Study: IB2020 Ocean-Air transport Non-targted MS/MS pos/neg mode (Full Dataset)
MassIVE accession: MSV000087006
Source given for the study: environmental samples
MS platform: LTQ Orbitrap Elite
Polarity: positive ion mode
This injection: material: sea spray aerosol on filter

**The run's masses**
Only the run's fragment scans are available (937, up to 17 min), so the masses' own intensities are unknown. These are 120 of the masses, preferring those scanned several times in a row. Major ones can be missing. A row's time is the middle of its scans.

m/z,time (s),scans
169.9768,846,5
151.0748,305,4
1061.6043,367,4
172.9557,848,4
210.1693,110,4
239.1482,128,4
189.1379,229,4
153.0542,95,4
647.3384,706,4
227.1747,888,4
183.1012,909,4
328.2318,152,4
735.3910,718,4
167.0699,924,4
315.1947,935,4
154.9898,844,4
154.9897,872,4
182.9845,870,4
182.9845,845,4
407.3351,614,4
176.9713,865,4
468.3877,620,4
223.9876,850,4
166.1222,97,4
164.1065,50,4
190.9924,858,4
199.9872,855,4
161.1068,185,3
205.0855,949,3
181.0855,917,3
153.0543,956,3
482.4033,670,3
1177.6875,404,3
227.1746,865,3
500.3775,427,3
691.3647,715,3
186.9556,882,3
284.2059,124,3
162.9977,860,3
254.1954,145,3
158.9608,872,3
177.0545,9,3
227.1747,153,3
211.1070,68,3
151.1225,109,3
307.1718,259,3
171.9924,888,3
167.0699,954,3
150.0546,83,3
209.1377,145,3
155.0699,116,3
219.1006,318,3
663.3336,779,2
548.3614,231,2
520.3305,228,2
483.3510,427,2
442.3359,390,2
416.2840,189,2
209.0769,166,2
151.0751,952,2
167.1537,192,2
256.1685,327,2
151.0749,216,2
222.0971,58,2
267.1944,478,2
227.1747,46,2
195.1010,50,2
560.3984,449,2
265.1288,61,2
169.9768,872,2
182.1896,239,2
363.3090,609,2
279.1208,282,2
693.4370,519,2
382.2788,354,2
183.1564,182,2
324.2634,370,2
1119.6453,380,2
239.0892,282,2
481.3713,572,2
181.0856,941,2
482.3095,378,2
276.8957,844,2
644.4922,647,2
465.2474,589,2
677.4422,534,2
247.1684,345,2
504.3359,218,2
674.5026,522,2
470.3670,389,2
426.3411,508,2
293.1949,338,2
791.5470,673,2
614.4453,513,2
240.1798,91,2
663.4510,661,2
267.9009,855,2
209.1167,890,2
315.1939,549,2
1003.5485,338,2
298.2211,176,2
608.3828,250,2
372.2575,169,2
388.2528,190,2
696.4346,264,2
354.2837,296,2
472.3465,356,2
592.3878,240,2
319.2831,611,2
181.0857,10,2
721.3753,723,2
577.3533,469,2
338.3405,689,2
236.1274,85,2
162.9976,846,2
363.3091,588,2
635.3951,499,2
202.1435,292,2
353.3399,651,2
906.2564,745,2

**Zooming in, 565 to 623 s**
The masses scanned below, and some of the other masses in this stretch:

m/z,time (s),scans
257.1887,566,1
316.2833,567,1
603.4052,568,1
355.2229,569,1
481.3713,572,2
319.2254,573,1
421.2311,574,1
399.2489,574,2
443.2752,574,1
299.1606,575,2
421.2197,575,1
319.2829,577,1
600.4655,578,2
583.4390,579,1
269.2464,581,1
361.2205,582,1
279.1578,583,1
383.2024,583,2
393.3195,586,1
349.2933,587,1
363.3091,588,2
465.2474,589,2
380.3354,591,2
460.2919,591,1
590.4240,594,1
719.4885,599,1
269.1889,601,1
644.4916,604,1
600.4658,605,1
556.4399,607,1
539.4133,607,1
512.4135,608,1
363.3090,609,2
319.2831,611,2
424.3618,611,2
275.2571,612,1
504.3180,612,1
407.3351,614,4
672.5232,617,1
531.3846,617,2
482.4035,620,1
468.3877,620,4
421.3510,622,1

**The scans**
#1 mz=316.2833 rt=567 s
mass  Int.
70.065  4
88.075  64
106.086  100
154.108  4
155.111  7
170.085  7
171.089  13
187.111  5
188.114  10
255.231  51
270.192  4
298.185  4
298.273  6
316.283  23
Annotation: Peaks explained: 298.273 C18H36NO2+, 255.231 C16H31O2+, 106.086 C4H12NO2+, 88.075 C4H10NO+. [M+H]+ of C18H37NO3; probably N,N-bis(2-hydroxyethyl)tetradecanamide, CCCCCCCCCCCCCC(=O)N(CCO)CCO or a near isomer. Confidence 0.72. Class: Fatty Acyls.

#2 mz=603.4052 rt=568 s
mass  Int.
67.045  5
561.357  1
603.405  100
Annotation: Composition C30H60NaO10+; not identified further. This ion alone may not settle the call.

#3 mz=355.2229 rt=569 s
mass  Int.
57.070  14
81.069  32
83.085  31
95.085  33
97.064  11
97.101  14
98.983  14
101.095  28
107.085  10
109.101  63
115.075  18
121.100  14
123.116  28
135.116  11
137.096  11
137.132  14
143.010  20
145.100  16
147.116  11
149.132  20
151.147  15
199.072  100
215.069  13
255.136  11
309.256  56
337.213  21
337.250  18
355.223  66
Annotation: Ion C16H36O6P+, likely [M+H]+ of C16H35O6P; structure open. This scan alone may not settle the call. Confidence 0.89.
Ranked candidates for C16H35O6P [M+H]+: 0.07 CCCCCCCCCCCCOP(=O)(O)OCCOCCO (in silico) | 0.05 2-(2-dodecoxyethoxy)ethyl dihydrogen phosphate, CCCCCCCCCCCCOCCOCCOP(=O)(O)O | 0.03 bis(2-hexoxyethyl) hydrogen phosphate, CCCCCCOCCOP(=O)(O)OCCOCCCCCC | 0.85 not listed

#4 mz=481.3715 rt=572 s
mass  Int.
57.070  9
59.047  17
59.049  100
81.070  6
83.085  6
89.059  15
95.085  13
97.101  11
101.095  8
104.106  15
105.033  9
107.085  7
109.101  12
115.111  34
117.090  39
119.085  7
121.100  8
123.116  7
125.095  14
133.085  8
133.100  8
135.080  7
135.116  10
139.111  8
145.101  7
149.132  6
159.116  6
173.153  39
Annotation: Peaks explained: 173.153 C10H21O2+, 117.090 C6H13O2+, 59.049 C3H7O+. Ion C25H53O8+, likely [M+H]+ of C25H52O8; structure open. Confidence 0.80. Class: Organooxygen compounds.

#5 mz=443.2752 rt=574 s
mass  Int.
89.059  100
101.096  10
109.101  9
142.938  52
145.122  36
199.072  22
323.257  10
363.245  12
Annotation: Fragments: 145.122 C8H17O2+, 89.059 C4H9O2+. Ion C20H44O8P+, likely [M+H]+ of C20H43O8P; structure open. Confidence 0.92. Class: Organic phosphoric acids and derivatives.
Ranked candidates for C20H43O8P [M+H]+: 0.09 CCCCOCCOCCOP(=O)(OCCOCCCC)OCCOCCCC (in silico) | 0.08 CCCCOCCOCCOP(=O)(OCCCC)OCCOCCOCCCC (in silico) | 0.83 not listed

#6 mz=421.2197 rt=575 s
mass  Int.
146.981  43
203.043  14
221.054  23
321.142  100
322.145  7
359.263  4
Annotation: Best ion formula, uncertain: C18H38NaO7S+. This scan alone may not settle the call. Some main peaks are unassigned, so the spectrum may be mixed.

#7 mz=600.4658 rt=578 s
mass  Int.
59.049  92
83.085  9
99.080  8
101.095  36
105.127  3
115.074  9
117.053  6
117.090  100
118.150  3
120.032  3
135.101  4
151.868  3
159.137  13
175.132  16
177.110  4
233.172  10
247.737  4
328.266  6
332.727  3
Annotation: Assigned product ions: 175.132 C9H19O3+, 159.137 C9H19O2+, 117.090 C6H13O2+, 115.074 C6H11O2+, 101.095 C6H13O+, 59.049 C3H7O+. Ion C30H66NO10+, likely [M+NH4]+ of C30H62O10; structure open. Confidence 0.90.

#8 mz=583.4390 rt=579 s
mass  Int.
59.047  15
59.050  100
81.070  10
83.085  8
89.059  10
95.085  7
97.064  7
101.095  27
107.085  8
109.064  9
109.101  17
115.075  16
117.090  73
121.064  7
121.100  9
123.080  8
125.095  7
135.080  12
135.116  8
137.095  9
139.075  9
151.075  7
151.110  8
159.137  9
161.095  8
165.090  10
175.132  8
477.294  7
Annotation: Elutes with scan 7, and together they fit one molecule, C30H62O10, as [M+NH4]+ there and [M+H]+ here. That would make the ion C30H63O10+.

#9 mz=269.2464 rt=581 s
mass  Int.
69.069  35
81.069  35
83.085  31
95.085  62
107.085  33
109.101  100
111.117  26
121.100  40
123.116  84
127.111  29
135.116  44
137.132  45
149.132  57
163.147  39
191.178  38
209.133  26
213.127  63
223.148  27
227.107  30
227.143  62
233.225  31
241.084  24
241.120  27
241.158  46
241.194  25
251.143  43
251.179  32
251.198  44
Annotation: Fragments: 123.116 C9H15+, 109.101 C8H13+, 95.085 C7H11+. Ion C17H33O2+, likely [M+H]+ of C17H32O2; structure open.

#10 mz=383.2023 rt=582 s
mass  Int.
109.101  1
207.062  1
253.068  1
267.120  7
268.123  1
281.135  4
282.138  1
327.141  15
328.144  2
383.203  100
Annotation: Assigned ions: 327.141 C14H24NaO7+, 281.135 C13H22NaO5+, 267.120 C12H20NaO5+, 207.062 C9H12NaO4+. [M+Na]+ of C18H32O7, probably Tributyl citrate, CCCCOC(=O)CC(O)(CC(=O)OCCCC)C(=O)OCCCC. Confidence 0.86. Class: Carboxylic acids and derivatives.
Ranked candidates for C18H32O7 [M+Na]+: 0.86 Tributyl citrate, CCCCOC(=O)CC(O)(CC(=O)OCCCC)C(=O)OCCCC | 0.06 tris(2-methylpropyl) 2-hydroxypropane-1,2,3-tricarboxylate, CC(C)COC(=O)CC(O)(CC(=O)OCC(C)C)C(=O)OCC(C)C | 0.08 not listed

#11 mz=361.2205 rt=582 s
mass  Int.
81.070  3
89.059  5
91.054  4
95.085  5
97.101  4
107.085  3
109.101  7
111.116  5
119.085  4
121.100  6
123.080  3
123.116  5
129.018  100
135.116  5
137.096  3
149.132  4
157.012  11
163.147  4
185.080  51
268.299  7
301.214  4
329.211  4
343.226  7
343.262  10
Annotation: Elutes with scan 10, and the two masses fit one molecule, C18H32O7, as [M+Na]+ there and [M+H]+ here. Assigned product ions: 185.080 C9H13O4+, 157.012 C6H5O5+, 129.018 C5H5O4+, 109.101 C8H13+. [M+H]+ of C18H32O7; probably Tributyl citrate, CCCCOC(=O)CC(O)(CC(=O)OCCCC)C(=O)OCCCC or a near isomer. Confidence 0.81. Class: Carboxylic acids and derivatives.
Ranked candidates for C18H32O7 [M+H]+: 0.44 Tributyl citrate, CCCCOC(=O)CC(O)(CC(=O)OCCCC)C(=O)OCCCC | 0.11 tris(2-methylpropyl) 2-hydroxypropane-1,2,3-tricarboxylate, CC(C)COC(=O)CC(O)(CC(=O)OCC(C)C)C(=O)OCC(C)C | 0.07 5-hexoxy-3-hexoxycarbonyl-3-hydroxy-5-oxopentanoic acid, CCCCCCOC(=O)CC(O)(CC(=O)O)C(=O)OCCCCCC | 0.06 CCCCCCOC(=O)CC(O)(CC(=O)OCCCCCC)C(=O)O | 0.05 tributyl 1-hydroxypropane-1,2,3-tricarboxylate, CCCCOC(=O)CC(C(=O)OCCCC)C(O)C(=O)OCCCC | 0.27 not listed

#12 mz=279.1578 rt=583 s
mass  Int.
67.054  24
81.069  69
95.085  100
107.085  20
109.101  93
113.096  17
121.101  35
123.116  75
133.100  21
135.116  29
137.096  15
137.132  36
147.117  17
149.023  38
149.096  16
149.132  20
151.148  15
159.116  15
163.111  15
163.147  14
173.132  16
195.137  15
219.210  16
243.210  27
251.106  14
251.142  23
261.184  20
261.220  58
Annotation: Fragments: 149.023 C8H5O3+, 137.132 C10H17+, 123.116 C9H15+, 109.101 C8H13+, 95.085 C7H11+, 81.069 C6H9+. Ion C16H23O4+, likely [M+H]+ of C16H22O4; structure open. Confidence 0.75.

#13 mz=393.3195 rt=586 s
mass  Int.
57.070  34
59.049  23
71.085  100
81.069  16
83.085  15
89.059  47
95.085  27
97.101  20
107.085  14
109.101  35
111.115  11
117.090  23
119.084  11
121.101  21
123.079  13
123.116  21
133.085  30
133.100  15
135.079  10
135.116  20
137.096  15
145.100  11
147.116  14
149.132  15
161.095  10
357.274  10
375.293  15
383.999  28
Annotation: Assigned product ions: 109.101 C8H13+, 71.085 C5H11+. Ion C21H45O6+, likely [M+H]+ of C21H44O6; structure open. Confidence 0.75.

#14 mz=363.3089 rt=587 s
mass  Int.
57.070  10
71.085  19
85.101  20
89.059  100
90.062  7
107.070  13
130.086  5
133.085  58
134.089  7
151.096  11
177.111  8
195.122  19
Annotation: Assigned product ions: 195.122 C8H19O5+, 85.101 C6H13+, 71.085 C5H11+. [M+H]+ of C20H42O5; a weak lead is 3,6,9,12-Tetraoxatetracosan-1-ol, CCCCCCCCCCCCOCCOCCOCCOCCO or something close to it. Confidence 0.64. Class: Organooxygen compounds.

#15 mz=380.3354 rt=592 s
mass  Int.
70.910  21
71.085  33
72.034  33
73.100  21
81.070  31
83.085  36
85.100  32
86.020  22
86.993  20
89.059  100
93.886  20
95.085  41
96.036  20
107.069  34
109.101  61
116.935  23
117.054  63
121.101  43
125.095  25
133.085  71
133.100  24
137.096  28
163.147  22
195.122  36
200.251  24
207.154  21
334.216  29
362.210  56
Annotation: Elutes with scan 14, and together they fit one molecule, C20H42O5, as [M+H]+ there and [M+NH4]+ here. Assigned ions: 121.101 C9H13+, 117.054 C5H9O3+, 109.101 C8H13+. [M+NH4]+ of C20H42O5; a weak lead is 3,6,9,12-Tetraoxatetracosan-1-ol, CCCCCCCCCCCCOCCOCCOCCOCCO or something close to it. Confidence 0.52.

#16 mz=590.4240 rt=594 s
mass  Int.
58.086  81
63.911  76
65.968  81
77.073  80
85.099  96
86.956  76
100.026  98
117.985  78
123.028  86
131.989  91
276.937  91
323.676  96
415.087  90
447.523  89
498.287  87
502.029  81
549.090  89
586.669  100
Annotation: Composition C31H60NO9+; not identified further. This scan alone may not settle the call.

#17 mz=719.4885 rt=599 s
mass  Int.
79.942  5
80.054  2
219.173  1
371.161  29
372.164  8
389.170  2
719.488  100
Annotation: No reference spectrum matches. No formula scored well.

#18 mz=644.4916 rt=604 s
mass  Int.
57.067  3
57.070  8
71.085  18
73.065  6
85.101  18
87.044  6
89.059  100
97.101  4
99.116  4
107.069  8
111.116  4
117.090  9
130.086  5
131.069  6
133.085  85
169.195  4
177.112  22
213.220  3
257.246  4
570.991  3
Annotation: Fragment formulas: 133.085 C6H13O3+, 89.059 C4H9O2+. [M+NH4]+ of C32H66O11; a weak lead is CCCCCCCCCCCCOCCOCCOCCOCCOCCOCCOCCOCCOCCOCCO or something close to it. Confidence 0.51. Class: Organooxygen compounds.

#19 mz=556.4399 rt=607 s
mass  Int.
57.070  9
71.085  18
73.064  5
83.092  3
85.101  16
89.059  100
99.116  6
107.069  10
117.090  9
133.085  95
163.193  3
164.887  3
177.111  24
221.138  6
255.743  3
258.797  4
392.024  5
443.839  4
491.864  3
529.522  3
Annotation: Assigned product ions: 177.111 C8H17O4+, 133.085 C6H13O3+, 89.059 C4H9O2+. [M+NH4]+ of C28H58O9; probably Octaethylene glycol monododecyl ether, CCCCCCCCCCCCOCCOCCOCCOCCOCCOCCOCCOCCO or a near isomer. Confidence 0.72. Class: Organooxygen compounds.

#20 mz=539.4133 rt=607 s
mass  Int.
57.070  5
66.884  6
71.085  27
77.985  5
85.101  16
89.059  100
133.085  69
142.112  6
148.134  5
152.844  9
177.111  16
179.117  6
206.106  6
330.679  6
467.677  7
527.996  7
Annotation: Comes out with scan 19, and the two masses fit one molecule, C28H58O9, as [M+NH4]+ there and [M+H]+ here. Fragment formulas: 133.085 C6H13O3+, 89.059 C4H9O2+, 85.101 C6H13+, 71.085 C5H11+. [M+H]+ of C28H58O9; a weak lead is Octaethylene glycol monododecyl ether, CCCCCCCCCCCCOCCOCCOCCOCCOCCOCCOCCOCCO or something close to it. Confidence 0.69. Class: Organooxygen compounds.

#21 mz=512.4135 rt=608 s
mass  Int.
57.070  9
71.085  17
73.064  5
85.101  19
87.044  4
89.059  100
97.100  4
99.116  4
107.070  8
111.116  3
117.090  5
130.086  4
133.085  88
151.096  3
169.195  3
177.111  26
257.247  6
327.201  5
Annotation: [M+NH4]+ of C26H54O8; a weak lead is Dodecylheptaglycol, CCCCCCCCCCCCOCCOCCOCCOCCOCCOCCOCCO or something close to it. Confidence 0.68. Class: Organooxygen compounds.

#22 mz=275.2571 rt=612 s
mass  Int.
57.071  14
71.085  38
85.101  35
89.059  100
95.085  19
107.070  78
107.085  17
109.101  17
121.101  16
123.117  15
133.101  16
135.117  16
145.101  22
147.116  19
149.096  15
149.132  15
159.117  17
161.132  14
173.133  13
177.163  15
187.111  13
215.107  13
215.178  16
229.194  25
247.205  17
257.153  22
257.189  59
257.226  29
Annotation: Fragment formulas: 109.101 C8H13+, 107.085 C8H11+, 107.070 C4H11O3+, 95.085 C7H11+, 85.101 C6H13+, 71.085 C5H11+. [M+H]+ of C16H34O3; a weak lead is 2-(2-dodecoxyethoxy)ethanol, CCCCCCCCCCCCOCCOCCO or something close to it.

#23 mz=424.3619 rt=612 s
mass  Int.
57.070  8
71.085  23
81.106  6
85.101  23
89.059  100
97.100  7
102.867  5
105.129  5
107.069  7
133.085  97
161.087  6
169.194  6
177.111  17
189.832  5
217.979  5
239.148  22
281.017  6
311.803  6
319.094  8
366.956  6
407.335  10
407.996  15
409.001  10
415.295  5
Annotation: Fragment formulas: 239.148 C10H23O6+, 85.101 C6H13+, 71.085 C5H11+. [M+NH4]+ of C22H46O6; a weak lead is Laureth-5, CCCCCCCCCCCCOCCOCCOCCOCCOCCO or something close to it. Confidence 0.66. Class: Organooxygen compounds.

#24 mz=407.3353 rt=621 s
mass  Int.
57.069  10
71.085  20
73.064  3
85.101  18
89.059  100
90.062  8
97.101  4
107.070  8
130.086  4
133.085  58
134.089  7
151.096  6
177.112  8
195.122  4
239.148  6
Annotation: Appears at about the same time as scan 23, and the two masses fit one molecule, C22H46O6, as [M+NH4]+ there and [M+H]+ here. Assigned ions: 85.101 C6H13+, 71.085 C5H11+, 57.069 C4H9+. Level 2: Laureth-5 | C22H46O6 | [M+H]+ | C(O)COCCOCCOCCOCCOCCCCCCCCCCCC The spectrum does not place double bonds or branches. Compound class: Organooxygen compounds.

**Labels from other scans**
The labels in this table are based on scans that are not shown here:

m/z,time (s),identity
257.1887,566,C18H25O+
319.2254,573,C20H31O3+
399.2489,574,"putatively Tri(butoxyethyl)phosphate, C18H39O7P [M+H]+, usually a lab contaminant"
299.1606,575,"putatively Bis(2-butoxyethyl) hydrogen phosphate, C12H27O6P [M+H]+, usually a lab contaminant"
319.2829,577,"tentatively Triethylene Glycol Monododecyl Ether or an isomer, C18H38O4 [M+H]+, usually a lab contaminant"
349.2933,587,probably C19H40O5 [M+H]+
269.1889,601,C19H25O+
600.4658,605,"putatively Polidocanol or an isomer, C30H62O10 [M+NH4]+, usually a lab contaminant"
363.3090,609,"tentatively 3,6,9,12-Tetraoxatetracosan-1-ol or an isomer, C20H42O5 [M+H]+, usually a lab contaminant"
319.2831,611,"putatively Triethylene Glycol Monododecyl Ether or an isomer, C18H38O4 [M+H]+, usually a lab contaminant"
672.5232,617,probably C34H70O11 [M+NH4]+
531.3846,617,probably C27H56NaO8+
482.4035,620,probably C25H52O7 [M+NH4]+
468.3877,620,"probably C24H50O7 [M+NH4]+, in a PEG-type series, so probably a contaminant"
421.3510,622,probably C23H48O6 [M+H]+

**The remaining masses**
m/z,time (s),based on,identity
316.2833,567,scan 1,"likely N,N-bis(2-hydroxyethyl)tetradecanamide or an isomer, C18H37NO3 [M+H]+, usually a lab contaminant"
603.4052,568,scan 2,probably C30H60NaO10+
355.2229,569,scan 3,probably C16H35O6P [M+H]+
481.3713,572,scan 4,probably C25H52O8 [M+H]+
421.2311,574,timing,"probably [M+Na]+ of the molecule that gives 399.2489 (putatively Tri(butoxyethyl)phosphate), usually a lab contaminant"
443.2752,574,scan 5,probably C20H43O8P [M+H]+
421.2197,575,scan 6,tentatively C18H38NaO7S+ (the spectrum may be mixed)
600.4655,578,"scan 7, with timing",probably [M+NH4]+ of the molecule that gives 583.4390 (C30H62O10)
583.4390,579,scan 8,probably C30H62O10 [M+H]+
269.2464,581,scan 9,probably C17H32O2 [M+H]+
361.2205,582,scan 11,"likely Tributyl citrate or an isomer, C18H32O7 [M+H]+, usually a lab contaminant"
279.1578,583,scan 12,probably C16H22O4 [M+H]+
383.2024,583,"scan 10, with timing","probably [M+Na]+ of the molecule that gives 361.2205 (likely Tributyl citrate or an isomer), usually a lab contaminant"
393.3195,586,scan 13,probably C21H44O6 [M+H]+
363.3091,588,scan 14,"tentatively 3,6,9,12-Tetraoxatetracosan-1-ol or an isomer, C20H42O5 [M+H]+, usually a lab contaminant"
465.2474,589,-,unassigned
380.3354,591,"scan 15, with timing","probably [M+NH4]+ of the molecule that gives 363.3091 (tentatively 3,6,9,12-Tetraoxatetracosan-1-ol or an isomer), usually a lab contaminant"
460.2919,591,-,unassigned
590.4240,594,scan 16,probably C31H60NO9+
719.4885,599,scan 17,unassigned
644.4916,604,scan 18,"tentatively CCCCCCCCCCCCOCCOCCOCCOCCOCCOCCOCCOCCOCCOCCO or an isomer, C32H66O11 [M+NH4]+, usually a lab contaminant"
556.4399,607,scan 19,"likely Octaethylene glycol monododecyl ether or an isomer, C28H58O9 [M+NH4]+, usually a lab contaminant"
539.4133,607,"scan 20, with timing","probably [M+H]+ of the molecule that gives 556.4399 (likely Octaethylene glycol monododecyl ether or an isomer), usually a lab contaminant"
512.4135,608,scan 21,"tentatively Dodecylheptaglycol or an isomer, C26H54O8 [M+NH4]+, usually a lab contaminant"
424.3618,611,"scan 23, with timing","probably [M+NH4]+ of the molecule that gives 407.3351 (putatively Laureth-5 or an isomer), usually a lab contaminant"
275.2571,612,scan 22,"tentatively 2-(2-dodecoxyethoxy)ethanol or an isomer, C16H34O3 [M+H]+, usually a lab contaminant"
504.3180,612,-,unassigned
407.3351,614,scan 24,"putatively Laureth-5 or an isomer, C22H46O6 [M+H]+, usually a lab contaminant"

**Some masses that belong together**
- At 574 s, 2 masses probably come from one molecule, putatively Tri(butoxyethyl)phosphate (C18H39O7P), usually a lab contaminant: 399.2489 [M+H]+ and 421.2311 [M+Na]+.
- At 579 s, 2 masses probably come from one molecule, C30H62O10: 583.4390 [M+H]+ and 600.4655 [M+NH4]+.
- At 582 s, 2 masses probably come from one molecule, likely Tributyl citrate or an isomer (C18H32O7), usually a lab contaminant: 361.2205 [M+H]+ and 383.2024 [M+Na]+.
- At 588 s, 2 masses probably come from one molecule, tentatively 3,6,9,12-Tetraoxatetracosan-1-ol or an isomer (C20H42O5), usually a lab contaminant: 363.3091 [M+H]+ and 380.3354 [M+NH4]+.
- At 607 s, 2 masses probably come from one molecule, likely Octaethylene glycol monododecyl ether or an isomer (C28H58O9), usually a lab contaminant: 556.4399 [M+NH4]+ and 539.4133 [M+H]+.
- At 614 s, 2 masses probably come from one molecule, putatively Laureth-5 or an isomer (C22H46O6), usually a lab contaminant: 407.3351 [M+H]+ and 424.3618 [M+NH4]+.